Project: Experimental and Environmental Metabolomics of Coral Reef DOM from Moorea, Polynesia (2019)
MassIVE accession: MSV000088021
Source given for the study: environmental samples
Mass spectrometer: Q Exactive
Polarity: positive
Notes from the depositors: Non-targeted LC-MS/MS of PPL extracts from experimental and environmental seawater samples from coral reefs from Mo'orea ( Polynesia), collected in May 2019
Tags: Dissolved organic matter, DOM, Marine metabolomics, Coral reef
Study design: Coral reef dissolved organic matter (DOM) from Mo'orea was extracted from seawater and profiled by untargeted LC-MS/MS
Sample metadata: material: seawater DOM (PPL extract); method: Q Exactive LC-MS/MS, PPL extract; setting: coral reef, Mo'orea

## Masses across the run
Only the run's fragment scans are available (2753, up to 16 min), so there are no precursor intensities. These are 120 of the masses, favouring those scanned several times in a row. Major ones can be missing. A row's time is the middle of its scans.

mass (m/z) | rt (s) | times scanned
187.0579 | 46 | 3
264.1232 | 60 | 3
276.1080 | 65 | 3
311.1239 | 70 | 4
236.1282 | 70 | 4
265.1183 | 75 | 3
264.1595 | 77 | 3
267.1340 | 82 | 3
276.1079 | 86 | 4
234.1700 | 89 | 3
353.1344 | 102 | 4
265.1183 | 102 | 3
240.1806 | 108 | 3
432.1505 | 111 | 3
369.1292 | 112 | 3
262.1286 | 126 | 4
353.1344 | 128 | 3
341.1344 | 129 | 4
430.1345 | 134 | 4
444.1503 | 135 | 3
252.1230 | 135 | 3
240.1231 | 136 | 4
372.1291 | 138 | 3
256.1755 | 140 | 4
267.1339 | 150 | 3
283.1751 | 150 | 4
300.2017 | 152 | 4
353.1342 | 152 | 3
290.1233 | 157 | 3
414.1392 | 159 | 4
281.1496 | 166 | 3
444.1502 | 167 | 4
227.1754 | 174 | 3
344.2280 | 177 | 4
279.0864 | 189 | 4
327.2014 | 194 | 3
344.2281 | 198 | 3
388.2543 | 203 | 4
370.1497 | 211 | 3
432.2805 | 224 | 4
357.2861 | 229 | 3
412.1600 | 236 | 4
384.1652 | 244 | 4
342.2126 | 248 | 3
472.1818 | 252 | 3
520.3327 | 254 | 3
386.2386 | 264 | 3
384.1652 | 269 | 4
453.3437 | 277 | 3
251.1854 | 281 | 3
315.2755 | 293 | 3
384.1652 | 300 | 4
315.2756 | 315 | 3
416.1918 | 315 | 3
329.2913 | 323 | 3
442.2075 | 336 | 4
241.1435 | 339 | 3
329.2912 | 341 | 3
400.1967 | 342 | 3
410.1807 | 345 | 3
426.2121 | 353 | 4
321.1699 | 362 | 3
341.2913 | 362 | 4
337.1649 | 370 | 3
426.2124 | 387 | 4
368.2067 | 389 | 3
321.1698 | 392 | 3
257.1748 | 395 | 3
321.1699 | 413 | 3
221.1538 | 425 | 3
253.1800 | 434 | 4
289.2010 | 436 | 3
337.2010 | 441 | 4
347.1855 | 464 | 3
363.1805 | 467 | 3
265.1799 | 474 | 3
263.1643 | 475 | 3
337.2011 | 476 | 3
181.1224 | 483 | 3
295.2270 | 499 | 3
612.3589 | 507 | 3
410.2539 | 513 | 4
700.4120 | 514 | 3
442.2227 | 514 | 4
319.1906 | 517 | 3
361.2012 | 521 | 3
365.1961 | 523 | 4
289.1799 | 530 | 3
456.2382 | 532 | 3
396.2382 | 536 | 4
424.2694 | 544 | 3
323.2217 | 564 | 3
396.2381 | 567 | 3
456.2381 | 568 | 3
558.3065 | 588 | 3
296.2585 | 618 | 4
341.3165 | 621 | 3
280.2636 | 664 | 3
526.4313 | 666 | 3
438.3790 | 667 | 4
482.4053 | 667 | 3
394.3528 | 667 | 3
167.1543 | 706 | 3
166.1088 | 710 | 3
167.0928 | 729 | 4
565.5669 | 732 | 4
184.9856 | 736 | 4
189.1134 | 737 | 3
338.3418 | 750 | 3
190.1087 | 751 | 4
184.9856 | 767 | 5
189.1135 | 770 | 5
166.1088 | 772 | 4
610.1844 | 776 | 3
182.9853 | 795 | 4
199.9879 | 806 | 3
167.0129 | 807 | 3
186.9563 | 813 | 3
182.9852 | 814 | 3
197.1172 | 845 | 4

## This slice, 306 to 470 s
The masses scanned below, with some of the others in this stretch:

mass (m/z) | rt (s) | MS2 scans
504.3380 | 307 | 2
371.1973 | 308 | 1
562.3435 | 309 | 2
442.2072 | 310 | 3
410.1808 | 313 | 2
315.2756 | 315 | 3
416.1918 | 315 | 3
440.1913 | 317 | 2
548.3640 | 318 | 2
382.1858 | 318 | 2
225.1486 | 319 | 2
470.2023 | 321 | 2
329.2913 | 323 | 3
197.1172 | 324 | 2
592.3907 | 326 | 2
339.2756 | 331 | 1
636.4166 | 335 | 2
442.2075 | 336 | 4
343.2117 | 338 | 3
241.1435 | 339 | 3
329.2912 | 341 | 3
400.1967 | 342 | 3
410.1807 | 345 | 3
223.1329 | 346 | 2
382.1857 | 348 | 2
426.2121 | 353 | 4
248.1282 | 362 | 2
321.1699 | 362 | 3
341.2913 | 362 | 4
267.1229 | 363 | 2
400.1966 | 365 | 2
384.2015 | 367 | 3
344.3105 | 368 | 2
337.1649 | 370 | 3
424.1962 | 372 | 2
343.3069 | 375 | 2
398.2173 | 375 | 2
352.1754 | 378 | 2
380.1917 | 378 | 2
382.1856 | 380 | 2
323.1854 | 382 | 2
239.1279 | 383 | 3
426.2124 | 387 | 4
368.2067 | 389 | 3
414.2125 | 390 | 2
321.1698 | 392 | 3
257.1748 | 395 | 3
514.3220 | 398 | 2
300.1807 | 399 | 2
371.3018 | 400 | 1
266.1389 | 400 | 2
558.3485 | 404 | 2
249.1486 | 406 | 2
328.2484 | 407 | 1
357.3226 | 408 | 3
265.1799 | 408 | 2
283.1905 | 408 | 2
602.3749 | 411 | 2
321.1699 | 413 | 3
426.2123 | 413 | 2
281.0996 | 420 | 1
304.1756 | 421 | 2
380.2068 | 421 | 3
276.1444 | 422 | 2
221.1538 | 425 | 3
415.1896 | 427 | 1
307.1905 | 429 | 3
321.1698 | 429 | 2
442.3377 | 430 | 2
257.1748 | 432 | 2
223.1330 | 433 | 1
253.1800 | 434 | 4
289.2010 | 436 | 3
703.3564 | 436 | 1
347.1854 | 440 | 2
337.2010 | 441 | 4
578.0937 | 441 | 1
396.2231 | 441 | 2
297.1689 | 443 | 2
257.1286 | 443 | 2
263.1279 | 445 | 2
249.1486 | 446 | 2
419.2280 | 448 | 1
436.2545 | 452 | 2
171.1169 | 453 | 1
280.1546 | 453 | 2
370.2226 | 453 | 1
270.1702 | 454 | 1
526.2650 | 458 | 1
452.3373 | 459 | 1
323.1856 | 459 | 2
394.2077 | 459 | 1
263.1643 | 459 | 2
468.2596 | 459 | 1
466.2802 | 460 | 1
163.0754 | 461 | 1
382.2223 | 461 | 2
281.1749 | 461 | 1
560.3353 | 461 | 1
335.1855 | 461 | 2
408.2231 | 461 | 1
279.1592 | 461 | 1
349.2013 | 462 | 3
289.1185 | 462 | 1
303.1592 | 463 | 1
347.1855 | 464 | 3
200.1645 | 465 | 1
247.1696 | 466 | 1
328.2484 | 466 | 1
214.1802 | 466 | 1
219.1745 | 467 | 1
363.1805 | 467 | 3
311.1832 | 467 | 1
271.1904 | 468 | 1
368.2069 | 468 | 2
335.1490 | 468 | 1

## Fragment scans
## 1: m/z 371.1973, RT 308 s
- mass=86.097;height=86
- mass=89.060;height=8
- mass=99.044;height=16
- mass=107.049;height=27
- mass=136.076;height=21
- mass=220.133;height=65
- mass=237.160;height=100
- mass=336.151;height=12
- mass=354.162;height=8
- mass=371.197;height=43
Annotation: Fragments with one fitting formula: 136.076 C8H10NO+, 107.049 C7H7O+, 99.044 C5H7O2+, 89.060 C4H9O2+, 86.097 C5H12N+. Tentative formulas, best first: C21H27N2O4+, score 0.17. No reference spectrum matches.

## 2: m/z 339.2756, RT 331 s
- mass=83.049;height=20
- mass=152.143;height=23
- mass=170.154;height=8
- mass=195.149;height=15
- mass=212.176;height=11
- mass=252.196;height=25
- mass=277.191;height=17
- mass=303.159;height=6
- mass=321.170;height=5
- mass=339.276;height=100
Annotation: Fragments with one fitting formula: 170.154 C10H20NO+, 152.143 C10H18N+, 83.049 C5H7O+. Tentative formulas, best first: C18H35N4O2+, score 0.16. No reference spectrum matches.

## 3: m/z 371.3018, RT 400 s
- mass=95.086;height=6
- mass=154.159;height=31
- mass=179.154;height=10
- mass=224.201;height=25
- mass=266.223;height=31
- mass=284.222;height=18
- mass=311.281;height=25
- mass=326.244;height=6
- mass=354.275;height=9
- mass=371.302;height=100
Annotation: The ion is C19H39N4O3+. Estimated probability 0.97.
Peak assignments:
  371.302 precursor
  354.275 C19H36N3O3+ loss of NH3
  326.244 C17H32N3O3+ loss of C2H7N
  311.281 C17H35N4O+ loss of C2H4O2
  284.222 C16H30NO3+ loss of C3H9N3
  266.223 C15H28N3O+ loss of C4H11NO2
  224.201 C14H26NO+ loss of C5H13N3O2
  179.154 C11H19N2+ loss of C8H20N2O3
  154.159 C10H20N+
  95.086 C7H11+

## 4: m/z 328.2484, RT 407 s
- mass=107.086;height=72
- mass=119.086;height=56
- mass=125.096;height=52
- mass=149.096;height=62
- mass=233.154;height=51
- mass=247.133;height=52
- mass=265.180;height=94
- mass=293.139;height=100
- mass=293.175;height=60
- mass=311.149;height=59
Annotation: Ion formula probably C18H34NO4+. Estimated probability 0.57.
Peak assignments:
  265.180 C16H25O3+
  233.154 C15H21O2+
  149.096 C10H13O+
  125.096 C8H13O+
  119.086 C9H11+
  107.086 C8H11+

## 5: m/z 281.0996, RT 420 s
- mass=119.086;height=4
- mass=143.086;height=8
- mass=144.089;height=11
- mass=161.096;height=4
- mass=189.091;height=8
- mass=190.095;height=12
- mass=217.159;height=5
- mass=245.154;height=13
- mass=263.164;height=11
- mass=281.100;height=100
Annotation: Ion formula probably C12H18NaO6+. This ion alone may not settle the call.

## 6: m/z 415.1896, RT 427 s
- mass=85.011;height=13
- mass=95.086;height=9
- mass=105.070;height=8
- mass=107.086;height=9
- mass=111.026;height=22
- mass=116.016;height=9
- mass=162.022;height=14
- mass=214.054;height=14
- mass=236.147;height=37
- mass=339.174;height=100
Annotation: Tentative formulas, best first: C19H31N2O6S+, score 0.64. Under C19H31N2O6S+: peaks explained: 339.174 C17H27N2O3S+, 236.147 C14H22NS+, 214.054 C9H12NO3S+, 162.022 C5H8NO3S+, 116.016 C4H6NOS+, 111.026 C6H7S+, 107.086 C8H11+, 105.070 C8H9+, 95.086 C7H11+, 85.011 C4H5S+. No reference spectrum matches.

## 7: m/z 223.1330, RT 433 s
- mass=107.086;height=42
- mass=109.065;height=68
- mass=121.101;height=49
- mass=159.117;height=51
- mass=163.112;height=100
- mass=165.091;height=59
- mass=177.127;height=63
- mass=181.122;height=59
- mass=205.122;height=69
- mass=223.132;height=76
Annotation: Level 3: related to the [M+H]+ ion of Terrecyclic Acid, C=C1C(=O)CC2C3CCC(C(=O)O)C12CC3(C)C, with -C2H2 (-26.0157 Da). So [M+H]+ of C13H18O3. The formula is firmer than the structure.
Peak assignments:
  223.132 precursor
  205.122 C13H17O2+ loss of H2O
  181.122 C11H17O2+ loss of C2H2O
  177.127 C12H17O+ loss of CH2O2
  165.091 C10H13O2+ loss of C3H6O
  163.112 C11H15O+ loss of C2H4O2
  159.117 C12H15+ loss of CH2O2 + H2O
  121.101 C9H13+ loss of C4H6O3
  109.065 C7H9O+ loss of C6H10O2
  107.086 C8H11+ loss of C5H8O3

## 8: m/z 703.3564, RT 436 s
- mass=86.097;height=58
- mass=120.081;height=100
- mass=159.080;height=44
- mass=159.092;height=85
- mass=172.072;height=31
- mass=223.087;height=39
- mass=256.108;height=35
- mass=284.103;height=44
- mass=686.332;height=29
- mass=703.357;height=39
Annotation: C36H47N8O7+; most likely C36H46N8O7 as [M+H]+. No structure assigned. Estimated probability 0.98.
Peak assignments:
  703.357 precursor
  686.332 C36H44N7O7+ loss of NH3
  284.103 C15H14N3O3+
  256.108 C14H14N3O2+
  223.087 C14H11N2O+
  172.072 C6H10N3O3+
  159.092 C10H11N2+
  159.080 C11H11O+
  120.081 C8H10N+
  86.097 C5H12N+

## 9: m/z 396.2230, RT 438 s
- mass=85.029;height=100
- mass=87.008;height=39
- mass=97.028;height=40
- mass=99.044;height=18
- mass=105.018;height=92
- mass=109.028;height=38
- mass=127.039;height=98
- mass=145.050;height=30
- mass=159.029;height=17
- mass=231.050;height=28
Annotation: C17H34NO9+; most likely C17H30O9 as [M+NH4]+. No structure assigned. Estimated probability 1.00. Likely class: Fatty Acyls.
Peak assignments:
  159.029 C6H7O5+
  145.050 C6H9O4+
  127.039 C6H7O3+
  109.028 C6H5O2+
  105.018 C3H5O4+
  99.044 C5H7O2+
  97.028 C5H5O2+
  87.008 C3H3O3+
  85.029 C4H5O2+
Structure candidates for C17H30O9 [M+NH4]+, most likely first:
  CCCCCCCCOC1OC(COC(=O)CC(=O)O)C(O)C(O)C1O (in silico), p=17%
  other, p=83%

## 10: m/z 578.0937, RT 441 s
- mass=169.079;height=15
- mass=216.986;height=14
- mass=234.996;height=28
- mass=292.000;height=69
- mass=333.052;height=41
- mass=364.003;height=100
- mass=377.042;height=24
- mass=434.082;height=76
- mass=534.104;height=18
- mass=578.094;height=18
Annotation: Mass differences fit CO2 to 534.104. No formula scored well. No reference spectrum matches.

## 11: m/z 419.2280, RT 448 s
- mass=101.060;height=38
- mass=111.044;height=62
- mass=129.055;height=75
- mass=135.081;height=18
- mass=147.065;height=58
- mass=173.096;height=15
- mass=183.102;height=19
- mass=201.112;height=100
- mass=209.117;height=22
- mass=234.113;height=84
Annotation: [M+H]+ of C20H34O9; best candidate, uncertain: (AA-BD)2 linear, O=C(O)CCCCC(=O)OCCCCOC(=O)CCCCC(=O)OCCCCO. Estimated probability 0.59. Likely class: Hydroxy acids and derivatives.
Peak assignments:
  209.117 C12H17O3+
  201.112 C10H17O4+
  183.102 C10H15O3+
  173.096 C12H13O+
  147.065 C6H11O4+
  135.081 C9H11O+
  129.055 C6H9O3+
  111.044 C6H7O2+
  101.060 C5H9O2+
Structure candidates for C20H34O9 [M+H]+, most likely first:
  (AA-BD)2 linear, O=C(O)CCCCC(=O)OCCCCOC(=O)CCCCC(=O)OCCCCO, p=59%
  other, p=41%

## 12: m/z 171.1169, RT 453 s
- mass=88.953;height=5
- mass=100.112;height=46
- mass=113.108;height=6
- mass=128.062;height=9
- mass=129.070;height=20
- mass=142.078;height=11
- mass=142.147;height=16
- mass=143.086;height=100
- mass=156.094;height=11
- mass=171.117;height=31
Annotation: The ion is C13H15+. Estimated probability 0.99.
Peak assignments:
  171.117 precursor
  156.094 C12H12+•
  143.086 C11H11+ loss of C2H4
  142.078 C11H10+•
  129.070 C10H9+ loss of C3H6

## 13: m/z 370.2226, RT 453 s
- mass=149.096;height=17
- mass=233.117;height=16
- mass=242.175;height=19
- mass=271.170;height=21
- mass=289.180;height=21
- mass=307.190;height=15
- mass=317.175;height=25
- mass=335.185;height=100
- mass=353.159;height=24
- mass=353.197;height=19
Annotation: C19H32NO6+; most likely C19H28O6 as [M+NH4]+. No structure assigned. Estimated probability 0.93.
Peak assignments:
  353.197 C19H29O6+ loss of NH3
  335.185 C19H27O5+ loss of H2O + NH3
  317.175 C19H25O4+ loss of 2 H2O + NH3
  307.190 C18H27O4+ loss of CH5NO2
  289.180 C18H25O3+
  271.170 C18H23O2+
  242.175 C13H24NO3+ loss of C6H8O3
  149.096 C10H13O+

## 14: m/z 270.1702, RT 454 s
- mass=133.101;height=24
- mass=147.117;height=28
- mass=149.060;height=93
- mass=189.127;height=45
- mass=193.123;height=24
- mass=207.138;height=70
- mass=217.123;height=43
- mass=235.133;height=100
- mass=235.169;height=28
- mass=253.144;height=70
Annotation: The ion is C14H24NO4+. Estimated probability 1.00.
Peak assignments:
  253.144 C14H21O4+ loss of NH3
  235.133 C14H19O3+ loss of H2O + NH3
  217.123 C14H17O2+ loss of 2 H2O + NH3
  207.138 C13H19O2+ loss of CH5NO2
  193.123 C12H17O2+ loss of C2H7NO2
  189.127 C13H17O+
  147.117 C11H15+ loss of C3H9NO4
  133.101 C10H13+ loss of C4H11NO4

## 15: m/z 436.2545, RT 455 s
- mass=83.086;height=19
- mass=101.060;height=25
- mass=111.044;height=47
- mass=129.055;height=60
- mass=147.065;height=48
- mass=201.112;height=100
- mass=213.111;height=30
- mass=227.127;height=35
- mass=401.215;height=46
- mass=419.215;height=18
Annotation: Elutes with scan 11, and together they fit one molecule, C20H34O9, as [M+H]+ there and [M+NH4]+ here. [M+NH4]+ of C20H34O9; best candidate, uncertain: (AA-BD)2 linear, O=C(O)CCCCC(=O)OCCCCOC(=O)CCCCC(=O)OCCCCO. Estimated probability 0.58.
Peak assignments:
  227.127 C12H19O4+
  213.111 C11H17O4+
  201.112 C10H17O4+
  147.065 C6H11O4+
  129.055 C6H9O3+
  111.044 C6H7O2+
  101.060 C5H9O2+
  83.086 C6H11+
Structure candidates for C20H34O9 [M+NH4]+, most likely first:
  (AA-BD)2 linear, O=C(O)CCCCC(=O)OCCCCOC(=O)CCCCC(=O)OCCCCO, p=58%
  other, p=42%

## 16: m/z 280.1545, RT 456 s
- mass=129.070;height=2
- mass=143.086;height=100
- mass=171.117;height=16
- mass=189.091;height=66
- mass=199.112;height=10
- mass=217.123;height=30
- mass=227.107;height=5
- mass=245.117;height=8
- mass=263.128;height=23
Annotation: C15H22NO4+; most likely C15H18O4 as [M+NH4]+. No structure assigned. Estimated probability 0.99.
Peak assignments:
  263.128 C15H19O4+ loss of NH3
  245.117 C15H17O3+ loss of H2O + NH3
  227.107 C15H15O2+ loss of 2 H2O + NH3
  217.123 C14H17O2+ loss of CH5NO2
  199.112 C14H15O+
  189.091 C12H13O2+ loss of C3H9NO2
  171.117 C13H15+ loss of C2H7NO4
  143.086 C11H11+ loss of C4H11NO4

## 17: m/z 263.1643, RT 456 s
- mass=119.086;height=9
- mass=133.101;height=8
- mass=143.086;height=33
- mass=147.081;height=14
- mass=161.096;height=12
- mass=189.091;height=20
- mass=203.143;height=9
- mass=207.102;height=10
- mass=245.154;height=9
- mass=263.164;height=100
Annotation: The ion is C16H23O3+. Estimated probability 1.00.
Peak assignments:
  263.164 precursor
  245.154 C16H21O2+ loss of H2O
  207.102 C12H15O3+ loss of C4H8
  203.143 C14H19O+ loss of C2H4O2
  189.091 C12H13O2+ loss of C4H10O
  161.096 C11H13O+ loss of C5H10O2
  147.081 C10H11O+ loss of C6H12O2
  143.086 C11H11+ loss of C5H12O3
  133.101 C10H13+ loss of C6H10O3
  119.086 C9H11+ loss of C7H12O3

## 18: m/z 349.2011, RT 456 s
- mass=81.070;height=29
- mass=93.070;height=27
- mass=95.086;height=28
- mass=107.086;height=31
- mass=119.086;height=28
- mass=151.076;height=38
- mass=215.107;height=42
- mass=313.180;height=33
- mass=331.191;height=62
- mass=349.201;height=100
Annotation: The ion is C20H29O5+. Estimated probability 1.00.
Peak assignments:
  349.201 precursor
  331.191 C20H27O4+ loss of H2O
  313.180 C20H25O3+ loss of 2 H2O
  215.107 C14H15O2+ loss of C6H14O3
  151.076 C9H11O2+ loss of C11H18O3
  119.086 C9H11+
  107.086 C8H11+
  95.086 C7H11+
  93.070 C7H9+
  81.070 C6H9+

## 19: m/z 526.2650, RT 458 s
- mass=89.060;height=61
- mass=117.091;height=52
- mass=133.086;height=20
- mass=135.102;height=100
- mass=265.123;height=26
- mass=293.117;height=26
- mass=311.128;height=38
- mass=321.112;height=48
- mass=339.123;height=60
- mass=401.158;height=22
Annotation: C26H40NO10+; most likely C26H36O10 as [M+NH4]+. No structure assigned. Estimated probability 0.86.
Peak assignments:
  265.123 C18H17O2+
  135.102 C6H15O3+
  133.086 C6H13O3+
  117.091 C6H13O2+
  89.060 C4H9O2+

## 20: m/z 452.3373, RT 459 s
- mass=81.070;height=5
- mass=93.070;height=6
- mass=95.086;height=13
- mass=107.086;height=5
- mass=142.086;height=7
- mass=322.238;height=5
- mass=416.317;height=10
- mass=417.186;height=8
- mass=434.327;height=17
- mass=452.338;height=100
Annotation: The ion is C26H46NO5+. Estimated probability 0.98.
Peak assignments:
  452.338 precursor
  434.327 C26H44NO4+ loss of H2O
  416.317 C26H42NO3+ loss of 2 H2O
  322.238 C19H32NO3+ loss of C7H14O2
  142.086 C7H12NO2+
  107.086 C8H11+
  95.086 C7H11+
  93.070 C7H9+
  81.070 C6H9+

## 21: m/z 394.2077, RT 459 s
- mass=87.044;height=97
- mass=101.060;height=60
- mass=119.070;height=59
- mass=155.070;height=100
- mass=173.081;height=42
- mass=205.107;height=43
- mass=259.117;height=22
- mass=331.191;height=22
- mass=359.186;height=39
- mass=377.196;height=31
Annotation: C17H32NO9+; most likely C17H28O9 as [M+NH4]+. No structure assigned. Estimated probability 0.97. Likely class: Carboxylic acids and derivatives.
Peak assignments:
  259.117 C12H19O6+ loss of C5H13NO3
  205.107 C9H17O5+ loss of C8H15NO4
  173.081 C8H13O4+
  155.070 C8H11O3+
  119.070 C5H11O3+
  101.060 C5H9O2+
  87.044 C4H7O2+

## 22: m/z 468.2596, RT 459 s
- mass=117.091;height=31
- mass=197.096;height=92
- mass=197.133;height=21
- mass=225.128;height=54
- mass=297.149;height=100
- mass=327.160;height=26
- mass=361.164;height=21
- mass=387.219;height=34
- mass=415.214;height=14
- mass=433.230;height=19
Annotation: C24H38NO8+; most likely C24H34O8 as [M+NH4]+. No structure assigned. This scan alone may not settle the call. Estimated probability 0.91.
Peak assignments:
  225.128 C16H17O+
  197.133 C15H17+
  197.096 C14H13O+
  117.091 C6H13O2+

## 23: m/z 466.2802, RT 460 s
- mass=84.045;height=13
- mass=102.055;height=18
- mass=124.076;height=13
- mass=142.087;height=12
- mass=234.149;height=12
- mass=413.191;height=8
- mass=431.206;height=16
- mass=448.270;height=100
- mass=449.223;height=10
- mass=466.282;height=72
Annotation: The ion is C25H40NO7+. Estimated probability 1.00.
Peak assignments:
  466.282 precursor
  448.270 C25H38NO6+ loss of H2O
  234.149 C14H20NO2+
  142.087 C7H12NO2+
  124.076 C7H10NO+
  102.055 C4H8NO2+
  84.045 C4H6NO+

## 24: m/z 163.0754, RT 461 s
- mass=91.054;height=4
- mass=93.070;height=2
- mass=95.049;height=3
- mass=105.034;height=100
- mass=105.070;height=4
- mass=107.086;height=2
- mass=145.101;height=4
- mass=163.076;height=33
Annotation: The ion is C10H11O2+. Estimated probability 1.00.
Peak assignments:
  163.076 precursor
  105.070 C8H9+ loss of C2H2O2
  105.034 C7H5O+ loss of C3H6O

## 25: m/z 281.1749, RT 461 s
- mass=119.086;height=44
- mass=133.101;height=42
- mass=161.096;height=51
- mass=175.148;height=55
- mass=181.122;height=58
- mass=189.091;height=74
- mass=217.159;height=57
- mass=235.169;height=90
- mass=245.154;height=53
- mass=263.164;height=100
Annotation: C16H25O4+; most likely C16H24O4 as [M+H]+. No structure assigned. Estimated probability 0.73.
Peak assignments:
  263.164 C16H23O3+ loss of H2O
  245.154 C16H21O2+ loss of 2 H2O
  235.169 C15H23O2+ loss of CH2O2
  217.159 C15H21O+ loss of CH2O2 + H2O
  181.122 C11H17O2+ loss of C5H8O2
  175.148 C13H19+ loss of C3H6O4
  161.096 C11H13O+ loss of C5H12O3
  133.101 C10H13+ loss of C6H12O4
  119.086 C9H11+ loss of C7H14O4
Structure candidates for C16H24O4 [M+H]+, most likely first:
  CC1CCCC=CC2CC(O)CC2C(O)C=CC(=O)O1, p=13%
  CC1CCC2C(C)C(=O)OC3CC4(C)CCC1C32OO4, p=8%
  CC1CCC2C(C)C(=O)CC3OC4(C)CCC1C32OO4, p=5%
  CC1CCC2C(C)C(=O)CC3OC4(C)OC32C1CC4O, p=4%
  other, p=70%

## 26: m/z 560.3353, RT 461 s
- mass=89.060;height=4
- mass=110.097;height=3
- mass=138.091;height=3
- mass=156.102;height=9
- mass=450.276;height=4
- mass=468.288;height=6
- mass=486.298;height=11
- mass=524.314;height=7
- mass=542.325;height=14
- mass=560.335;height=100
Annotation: Mass differences fit H2O to 542.325, 2 H2O to 524.314. Tentative formulas, best first: C28H51NO8P+, score 0.82. Top candidate: [M+H]+ of C28H50NO8P. Under C28H51NO8P+: assigned product ions: 542.325 C28H49NO7P+, 524.314 C28H47NO6P+, 486.298 C25H45NO6P+, 468.288 C25H43NO5P+, 450.276 C25H41NO4P+, 156.102 C8H14NO2+, 138.091 C8H12NO+, 110.097 C7H12N+. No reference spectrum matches.

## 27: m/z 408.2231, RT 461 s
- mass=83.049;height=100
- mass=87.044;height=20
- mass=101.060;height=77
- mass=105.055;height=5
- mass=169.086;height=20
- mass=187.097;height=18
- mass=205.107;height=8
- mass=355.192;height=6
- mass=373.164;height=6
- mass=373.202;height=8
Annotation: C18H34NO9+; most likely C18H30O9 as [M+NH4]+. No structure assigned. Estimated probability 0.99. Likely class: Carboxylic acids and derivatives.
Peak assignments:
  205.107 C9H17O5+
  187.097 C9H15O4+
  169.086 C9H13O3+
  105.055 C4H9O3+
  101.060 C5H9O2+
  87.044 C4H7O2+
  83.049 C5H7O+

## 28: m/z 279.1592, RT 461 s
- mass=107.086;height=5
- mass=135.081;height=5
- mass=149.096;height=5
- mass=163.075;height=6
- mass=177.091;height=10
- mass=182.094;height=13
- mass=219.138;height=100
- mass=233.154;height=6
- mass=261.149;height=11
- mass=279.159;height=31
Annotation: C16H23O4+; most likely C16H22O4 as [M+H]+. No structure assigned. Estimated probability 0.91.
Peak assignments:
  279.159 precursor
  261.149 C16H21O3+ loss of H2O
  233.154 C15H21O2+ loss of CH2O2
  219.138 C14H19O2+ loss of C2H4O2
  182.094 C10H14O3+•
  177.091 C11H13O2+ loss of C5H10O2
  163.075 C10H11O2+ loss of C6H12O2
  149.096 C10H13O+ loss of C6H10O3
  135.081 C9H11O+ loss of C7H12O3
  107.086 C8H11+ loss of C8H12O4

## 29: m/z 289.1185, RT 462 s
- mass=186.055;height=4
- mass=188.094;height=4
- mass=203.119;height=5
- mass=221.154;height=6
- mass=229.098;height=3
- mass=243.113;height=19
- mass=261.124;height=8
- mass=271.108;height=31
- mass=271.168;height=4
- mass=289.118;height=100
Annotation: C15H17N2O4+; most likely C15H16N2O4 as [M+H]+. No structure assigned. Estimated probability 0.95.
Peak assignments:
  289.118 precursor
  271.108 C15H15N2O3+ loss of H2O
  261.124 C14H17N2O3+ loss of CO
  243.113 C14H15N2O2+ loss of CH2O2
  229.098 C13H13N2O2+ loss of C2H4O2
  203.119 C12H15N2O+ loss of C3H2O3
  188.094 C11H12N2O+•
  186.055 C11H8NO2+ loss of C4H9NO2

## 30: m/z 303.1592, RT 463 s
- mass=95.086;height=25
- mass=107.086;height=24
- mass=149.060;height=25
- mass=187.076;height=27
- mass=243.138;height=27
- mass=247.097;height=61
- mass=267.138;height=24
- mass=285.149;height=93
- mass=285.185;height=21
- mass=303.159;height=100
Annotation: The ion is C18H23O4+. Estimated probability 1.00.
Peak assignments:
  303.159 precursor
  285.149 C18H21O3+ loss of H2O
  267.138 C18H19O2+ loss of 2 H2O
  247.097 C14H15O4+ loss of C4H8
  243.138 C16H19O2+ loss of C2H4O2
  187.076 C12H11O2+ loss of C6H12O2
  149.060 C9H9O2+ loss of C9H14O2
  107.086 C8H11+ loss of C10H12O4
  95.086 C7H11+

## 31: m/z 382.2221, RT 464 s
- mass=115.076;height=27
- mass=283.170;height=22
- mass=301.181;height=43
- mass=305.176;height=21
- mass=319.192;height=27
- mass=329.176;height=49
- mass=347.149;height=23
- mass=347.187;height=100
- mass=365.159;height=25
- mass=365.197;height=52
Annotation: C20H32NO6+; most likely C20H28O6 as [M+NH4]+. No structure assigned. Estimated probability 0.98.
Peak assignments:
  365.197 C20H29O6+ loss of NH3
  347.187 C20H27O5+ loss of H2O + NH3
  329.176 C20H25O4+ loss of 2 H2O + NH3
  319.192 C19H27O4+ loss of CH5NO2
  283.170 C19H23O2+
  115.076 C6H11O2+

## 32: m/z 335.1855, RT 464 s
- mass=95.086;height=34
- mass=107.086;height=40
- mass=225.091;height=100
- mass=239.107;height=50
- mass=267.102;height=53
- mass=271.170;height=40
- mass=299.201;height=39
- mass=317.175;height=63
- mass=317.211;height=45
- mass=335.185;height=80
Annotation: Ion formula probably C19H27O5+. Estimated probability 0.82.
Peak assignments:
  335.185 precursor
  317.175 C19H25O4+ loss of H2O
  271.170 C18H23O2+ loss of CH2O2 + H2O
  239.107 C16H15O2+
  107.086 C8H11+
  95.086 C7H11+

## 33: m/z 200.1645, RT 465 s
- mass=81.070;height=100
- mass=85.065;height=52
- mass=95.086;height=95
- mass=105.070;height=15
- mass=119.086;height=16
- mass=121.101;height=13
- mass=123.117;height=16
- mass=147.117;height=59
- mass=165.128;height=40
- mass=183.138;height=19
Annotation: The ion is C11H22NO2+. Estimated probability 0.96.
Peak assignments:
  183.138 C11H19O2+ loss of NH3
  165.128 C11H17O+ loss of H2O + NH3
  147.117 C11H15+ loss of 2 H2O + NH3
  123.117 C9H15+ loss of C2H7NO2
  121.101 C9H13+
  119.086 C9H11+
  105.070 C8H9+
  95.086 C7H11+ loss of C4H11NO2
  85.065 C5H9O+ loss of C6H13NO
  81.070 C6H9+ loss of C5H13NO2

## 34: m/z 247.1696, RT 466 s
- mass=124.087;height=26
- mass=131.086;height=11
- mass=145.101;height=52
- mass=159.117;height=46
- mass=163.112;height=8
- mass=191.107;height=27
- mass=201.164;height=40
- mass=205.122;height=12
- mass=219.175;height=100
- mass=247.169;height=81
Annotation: The ion is C16H23O2+. Estimated probability 1.00.
Peak assignments:
  247.169 precursor
  219.175 C15H23O+ loss of CO
  205.122 C13H17O2+ loss of C3H6
  201.164 C15H21+ loss of CH2O2
  191.107 C12H15O2+ loss of C4H8
  163.112 C11H15O+ loss of C5H8O
  159.117 C12H15+ loss of C4H8O2
  145.101 C11H13+ loss of C5H10O2
  131.086 C10H11+ loss of C6H12O2

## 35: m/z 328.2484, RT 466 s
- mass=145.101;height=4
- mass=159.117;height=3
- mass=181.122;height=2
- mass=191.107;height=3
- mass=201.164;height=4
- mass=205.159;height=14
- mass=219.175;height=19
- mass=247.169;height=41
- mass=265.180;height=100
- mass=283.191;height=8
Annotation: C18H34NO4+; most likely C18H30O4 as [M+NH4]+. No structure assigned. Estimated probability 0.98.
Peak assignments:
  283.191 C16H27O4+ loss of C2H7N
  265.180 C16H25O3+
  247.169 C16H23O2+
  219.175 C15H23O+
  201.164 C15H21+

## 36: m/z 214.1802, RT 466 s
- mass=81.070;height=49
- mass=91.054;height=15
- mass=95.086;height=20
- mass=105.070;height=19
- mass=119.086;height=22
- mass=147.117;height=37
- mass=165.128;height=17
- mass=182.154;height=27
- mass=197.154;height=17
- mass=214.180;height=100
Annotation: The ion is C12H24NO2+. Estimated probability 1.00.
Peak assignments:
  214.180 precursor
  197.154 C12H21O2+ loss of NH3
  182.154 C11H20NO+ loss of CH4O
  165.128 C11H17O+
  147.117 C11H15+
  119.086 C9H11+
  105.070 C8H9+
  95.086 C7H11+ loss of C5H13NO2
  91.054 C7H7+
  81.070 C6H9+ loss of C6H15NO2

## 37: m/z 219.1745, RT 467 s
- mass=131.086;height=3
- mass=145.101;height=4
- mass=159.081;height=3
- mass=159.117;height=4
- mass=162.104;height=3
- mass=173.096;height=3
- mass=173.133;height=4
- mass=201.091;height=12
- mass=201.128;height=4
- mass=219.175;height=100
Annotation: The ion is C15H23O+. Estimated probability 1.00.
Peak assignments:
  219.175 precursor
  173.133 C13H17+ loss of C2H6O
  162.104 C11H14O+•
  159.117 C12H15+ loss of C3H8O
  145.101 C11H13+ loss of C4H10O
  131.086 C10H11+ loss of C5H12O

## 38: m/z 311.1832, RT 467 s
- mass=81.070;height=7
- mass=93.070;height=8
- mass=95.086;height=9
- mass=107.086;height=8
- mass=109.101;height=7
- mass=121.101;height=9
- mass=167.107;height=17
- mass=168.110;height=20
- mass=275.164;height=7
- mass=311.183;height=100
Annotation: C15H28NaO5+; most likely C15H28O5 as [M+Na]+. No structure assigned. This ion alone may not settle the call. Estimated probability 0.81.
Peak assignments:
  311.183 precursor
  167.107 C10H15O2+
  121.101 C9H13+
  109.101 C8H13+
  107.086 C8H11+
  95.086 C7H11+
  93.070 C7H9+
  81.070 C6H9+

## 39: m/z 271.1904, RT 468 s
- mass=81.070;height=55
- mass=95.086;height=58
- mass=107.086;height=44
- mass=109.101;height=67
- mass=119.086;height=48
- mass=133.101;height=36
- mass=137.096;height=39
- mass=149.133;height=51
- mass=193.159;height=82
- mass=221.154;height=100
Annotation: C15H27O4+; most likely C15H26O4 as [M+H]+. No structure assigned. Estimated probability 0.79.
Peak assignments:
  221.154 C14H21O2+
  193.159 C13H21O+ loss of C2H6O3
  149.133 C11H17+ loss of C4H10O4
  137.096 C9H13O+ loss of C6H14O3
  133.101 C10H13+
  119.086 C9H11+
  109.101 C8H13+ loss of C7H14O4
  107.086 C8H11+ loss of C7H16O4
  95.086 C7H11+ loss of C8H16O4
  81.070 C6H9+ loss of C9H18O4

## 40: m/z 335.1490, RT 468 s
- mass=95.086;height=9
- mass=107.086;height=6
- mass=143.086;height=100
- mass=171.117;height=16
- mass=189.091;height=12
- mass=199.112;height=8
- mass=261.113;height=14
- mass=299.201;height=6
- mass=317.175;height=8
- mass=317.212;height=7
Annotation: Ion formula probably C18H23O6+. Estimated probability 0.75.
Peak assignments:
  261.113 C15H17O4+ loss of C3H6O2
  199.112 C14H15O+ loss of C4H8O5
  189.091 C12H13O2+ loss of C6H10O4
  171.117 C13H15+ loss of C5H8O6
  143.086 C11H11+ loss of C7H12O6
  107.086 C8H11+
  95.086 C7H11+

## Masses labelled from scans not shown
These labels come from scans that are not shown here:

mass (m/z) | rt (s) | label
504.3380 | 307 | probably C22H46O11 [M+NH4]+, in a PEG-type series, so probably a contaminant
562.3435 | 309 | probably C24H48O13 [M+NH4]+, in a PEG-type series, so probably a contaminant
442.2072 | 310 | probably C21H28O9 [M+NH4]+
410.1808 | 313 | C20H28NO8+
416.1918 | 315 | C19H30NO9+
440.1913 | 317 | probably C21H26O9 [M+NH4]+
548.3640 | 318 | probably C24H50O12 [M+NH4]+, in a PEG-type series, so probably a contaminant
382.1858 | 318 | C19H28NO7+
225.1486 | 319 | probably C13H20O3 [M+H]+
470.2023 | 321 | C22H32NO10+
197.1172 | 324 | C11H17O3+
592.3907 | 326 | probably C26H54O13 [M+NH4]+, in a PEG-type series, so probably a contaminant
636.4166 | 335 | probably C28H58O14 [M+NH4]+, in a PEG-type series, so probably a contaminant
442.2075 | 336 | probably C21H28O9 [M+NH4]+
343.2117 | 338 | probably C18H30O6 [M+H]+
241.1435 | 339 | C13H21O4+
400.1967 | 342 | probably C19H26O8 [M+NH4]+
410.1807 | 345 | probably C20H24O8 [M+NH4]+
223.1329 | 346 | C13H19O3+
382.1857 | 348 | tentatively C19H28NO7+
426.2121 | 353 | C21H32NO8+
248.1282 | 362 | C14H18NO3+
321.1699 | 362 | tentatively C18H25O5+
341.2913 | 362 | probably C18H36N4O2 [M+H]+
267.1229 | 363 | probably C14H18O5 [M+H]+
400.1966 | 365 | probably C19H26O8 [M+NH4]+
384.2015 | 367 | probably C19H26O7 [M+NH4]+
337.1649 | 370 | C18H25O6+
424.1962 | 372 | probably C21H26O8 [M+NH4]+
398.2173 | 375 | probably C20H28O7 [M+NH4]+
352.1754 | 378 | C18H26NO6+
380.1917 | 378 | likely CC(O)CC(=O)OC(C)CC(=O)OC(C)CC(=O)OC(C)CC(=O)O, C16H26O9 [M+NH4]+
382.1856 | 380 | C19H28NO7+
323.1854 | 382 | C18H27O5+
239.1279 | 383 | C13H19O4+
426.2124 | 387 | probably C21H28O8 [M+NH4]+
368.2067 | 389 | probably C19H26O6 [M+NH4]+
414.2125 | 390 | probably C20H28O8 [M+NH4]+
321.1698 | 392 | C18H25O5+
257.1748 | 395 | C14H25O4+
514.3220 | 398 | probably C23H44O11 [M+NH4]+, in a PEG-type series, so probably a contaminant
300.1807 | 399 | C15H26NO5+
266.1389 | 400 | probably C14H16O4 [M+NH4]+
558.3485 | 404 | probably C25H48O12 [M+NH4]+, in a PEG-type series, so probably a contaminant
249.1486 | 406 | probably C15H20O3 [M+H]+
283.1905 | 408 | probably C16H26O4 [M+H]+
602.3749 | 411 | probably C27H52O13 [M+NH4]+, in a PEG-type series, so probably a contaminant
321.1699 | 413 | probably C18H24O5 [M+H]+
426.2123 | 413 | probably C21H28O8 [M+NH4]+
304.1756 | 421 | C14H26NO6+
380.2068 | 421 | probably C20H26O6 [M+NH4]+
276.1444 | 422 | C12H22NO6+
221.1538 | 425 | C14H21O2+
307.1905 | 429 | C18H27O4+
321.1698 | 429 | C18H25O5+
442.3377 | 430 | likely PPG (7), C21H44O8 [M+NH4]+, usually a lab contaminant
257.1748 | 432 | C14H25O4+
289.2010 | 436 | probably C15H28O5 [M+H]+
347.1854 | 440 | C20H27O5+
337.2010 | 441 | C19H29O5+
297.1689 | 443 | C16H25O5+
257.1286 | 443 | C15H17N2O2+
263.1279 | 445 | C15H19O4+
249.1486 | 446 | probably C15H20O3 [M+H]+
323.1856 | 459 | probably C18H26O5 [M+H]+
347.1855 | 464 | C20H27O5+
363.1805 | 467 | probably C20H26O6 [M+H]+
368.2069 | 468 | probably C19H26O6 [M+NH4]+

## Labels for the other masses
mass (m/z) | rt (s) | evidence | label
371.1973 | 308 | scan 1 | not assigned
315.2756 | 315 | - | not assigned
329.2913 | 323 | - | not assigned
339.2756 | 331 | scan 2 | not assigned
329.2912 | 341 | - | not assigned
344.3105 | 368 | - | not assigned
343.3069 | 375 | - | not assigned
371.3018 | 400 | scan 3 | C19H39N4O3+
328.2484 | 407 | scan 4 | tentatively C18H34NO4+
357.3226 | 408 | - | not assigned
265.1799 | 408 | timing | probably [M+H-H2O]+ of the molecule that gives 283.1905 (C16H26O4)
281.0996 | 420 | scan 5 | tentatively C12H18NaO6+
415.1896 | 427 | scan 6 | not assigned
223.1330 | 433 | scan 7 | probably C13H18O3 [M+H]+
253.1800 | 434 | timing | probably [M+H-2H2O]+ of the molecule that gives 289.2010 (C15H28O5)
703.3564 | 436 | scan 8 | probably C36H46N8O7 [M+H]+
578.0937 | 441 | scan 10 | not assigned
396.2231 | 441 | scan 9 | probably C17H30O9 [M+NH4]+
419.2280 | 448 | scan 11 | tentatively (AA-BD)2 linear, C20H34O9 [M+H]+, usually a lab contaminant
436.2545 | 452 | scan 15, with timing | probably [M+NH4]+ of the molecule that gives 419.2280 (tentatively (AA-BD)2 linear), usually a lab contaminant
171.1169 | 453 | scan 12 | C13H15+
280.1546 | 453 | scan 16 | probably C15H18O4 [M+NH4]+
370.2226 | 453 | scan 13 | probably C19H28O6 [M+NH4]+
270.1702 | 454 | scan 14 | C14H24NO4+
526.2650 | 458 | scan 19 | probably C26H36O10 [M+NH4]+
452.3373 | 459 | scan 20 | C26H46NO5+
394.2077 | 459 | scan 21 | probably C17H28O9 [M+NH4]+
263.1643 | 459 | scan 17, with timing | probably [M+H-H2O]+ of the molecule that gives 281.1749 (C16H24O4)
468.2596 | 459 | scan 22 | probably C24H34O8 [M+NH4]+
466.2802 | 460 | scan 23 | C25H40NO7+
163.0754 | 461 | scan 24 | C10H11O2+
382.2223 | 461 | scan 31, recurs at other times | probably C20H28O6 [M+NH4]+ (perhaps background, or a peak's tail)
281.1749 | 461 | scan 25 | probably C16H24O4 [M+H]+
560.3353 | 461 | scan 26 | not assigned
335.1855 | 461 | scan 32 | tentatively C19H27O5+
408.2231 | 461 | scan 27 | probably C18H30O9 [M+NH4]+
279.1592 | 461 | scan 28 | probably C16H22O4 [M+H]+
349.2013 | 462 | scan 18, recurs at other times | C20H29O5+ (perhaps background, or a peak's tail)
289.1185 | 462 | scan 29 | probably C15H16N2O4 [M+H]+
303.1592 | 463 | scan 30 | C18H23O4+
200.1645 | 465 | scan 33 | C11H22NO2+
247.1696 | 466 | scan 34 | C16H23O2+
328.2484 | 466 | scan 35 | probably C18H30O4 [M+NH4]+
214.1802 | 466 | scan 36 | C12H24NO2+
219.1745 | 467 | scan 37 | C15H23O+
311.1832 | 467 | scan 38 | probably C15H28O5 [M+Na]+
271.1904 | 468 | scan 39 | probably C15H26O4 [M+H]+
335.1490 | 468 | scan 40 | tentatively C18H23O6+

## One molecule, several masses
- At 408 s, 2 masses probably come from one molecule, C16H26O4: 283.1905 [M+H]+ and 265.1799 [M+H-H2O]+.
- At 436 s, 2 masses probably come from one molecule, C15H28O5: 289.2010 [M+H]+ and 253.1800 [M+H-2H2O]+.
- At 448 s, 2 masses probably come from one molecule, tentatively (AA-BD)2 linear (C20H34O9), usually a lab contaminant: 419.2280 [M+H]+ and 436.2545 [M+NH4]+.
- At 461 s, 2 masses probably come from one molecule, C16H24O4: 281.1749 [M+H]+ and 263.1643 [M+H-H2O]+.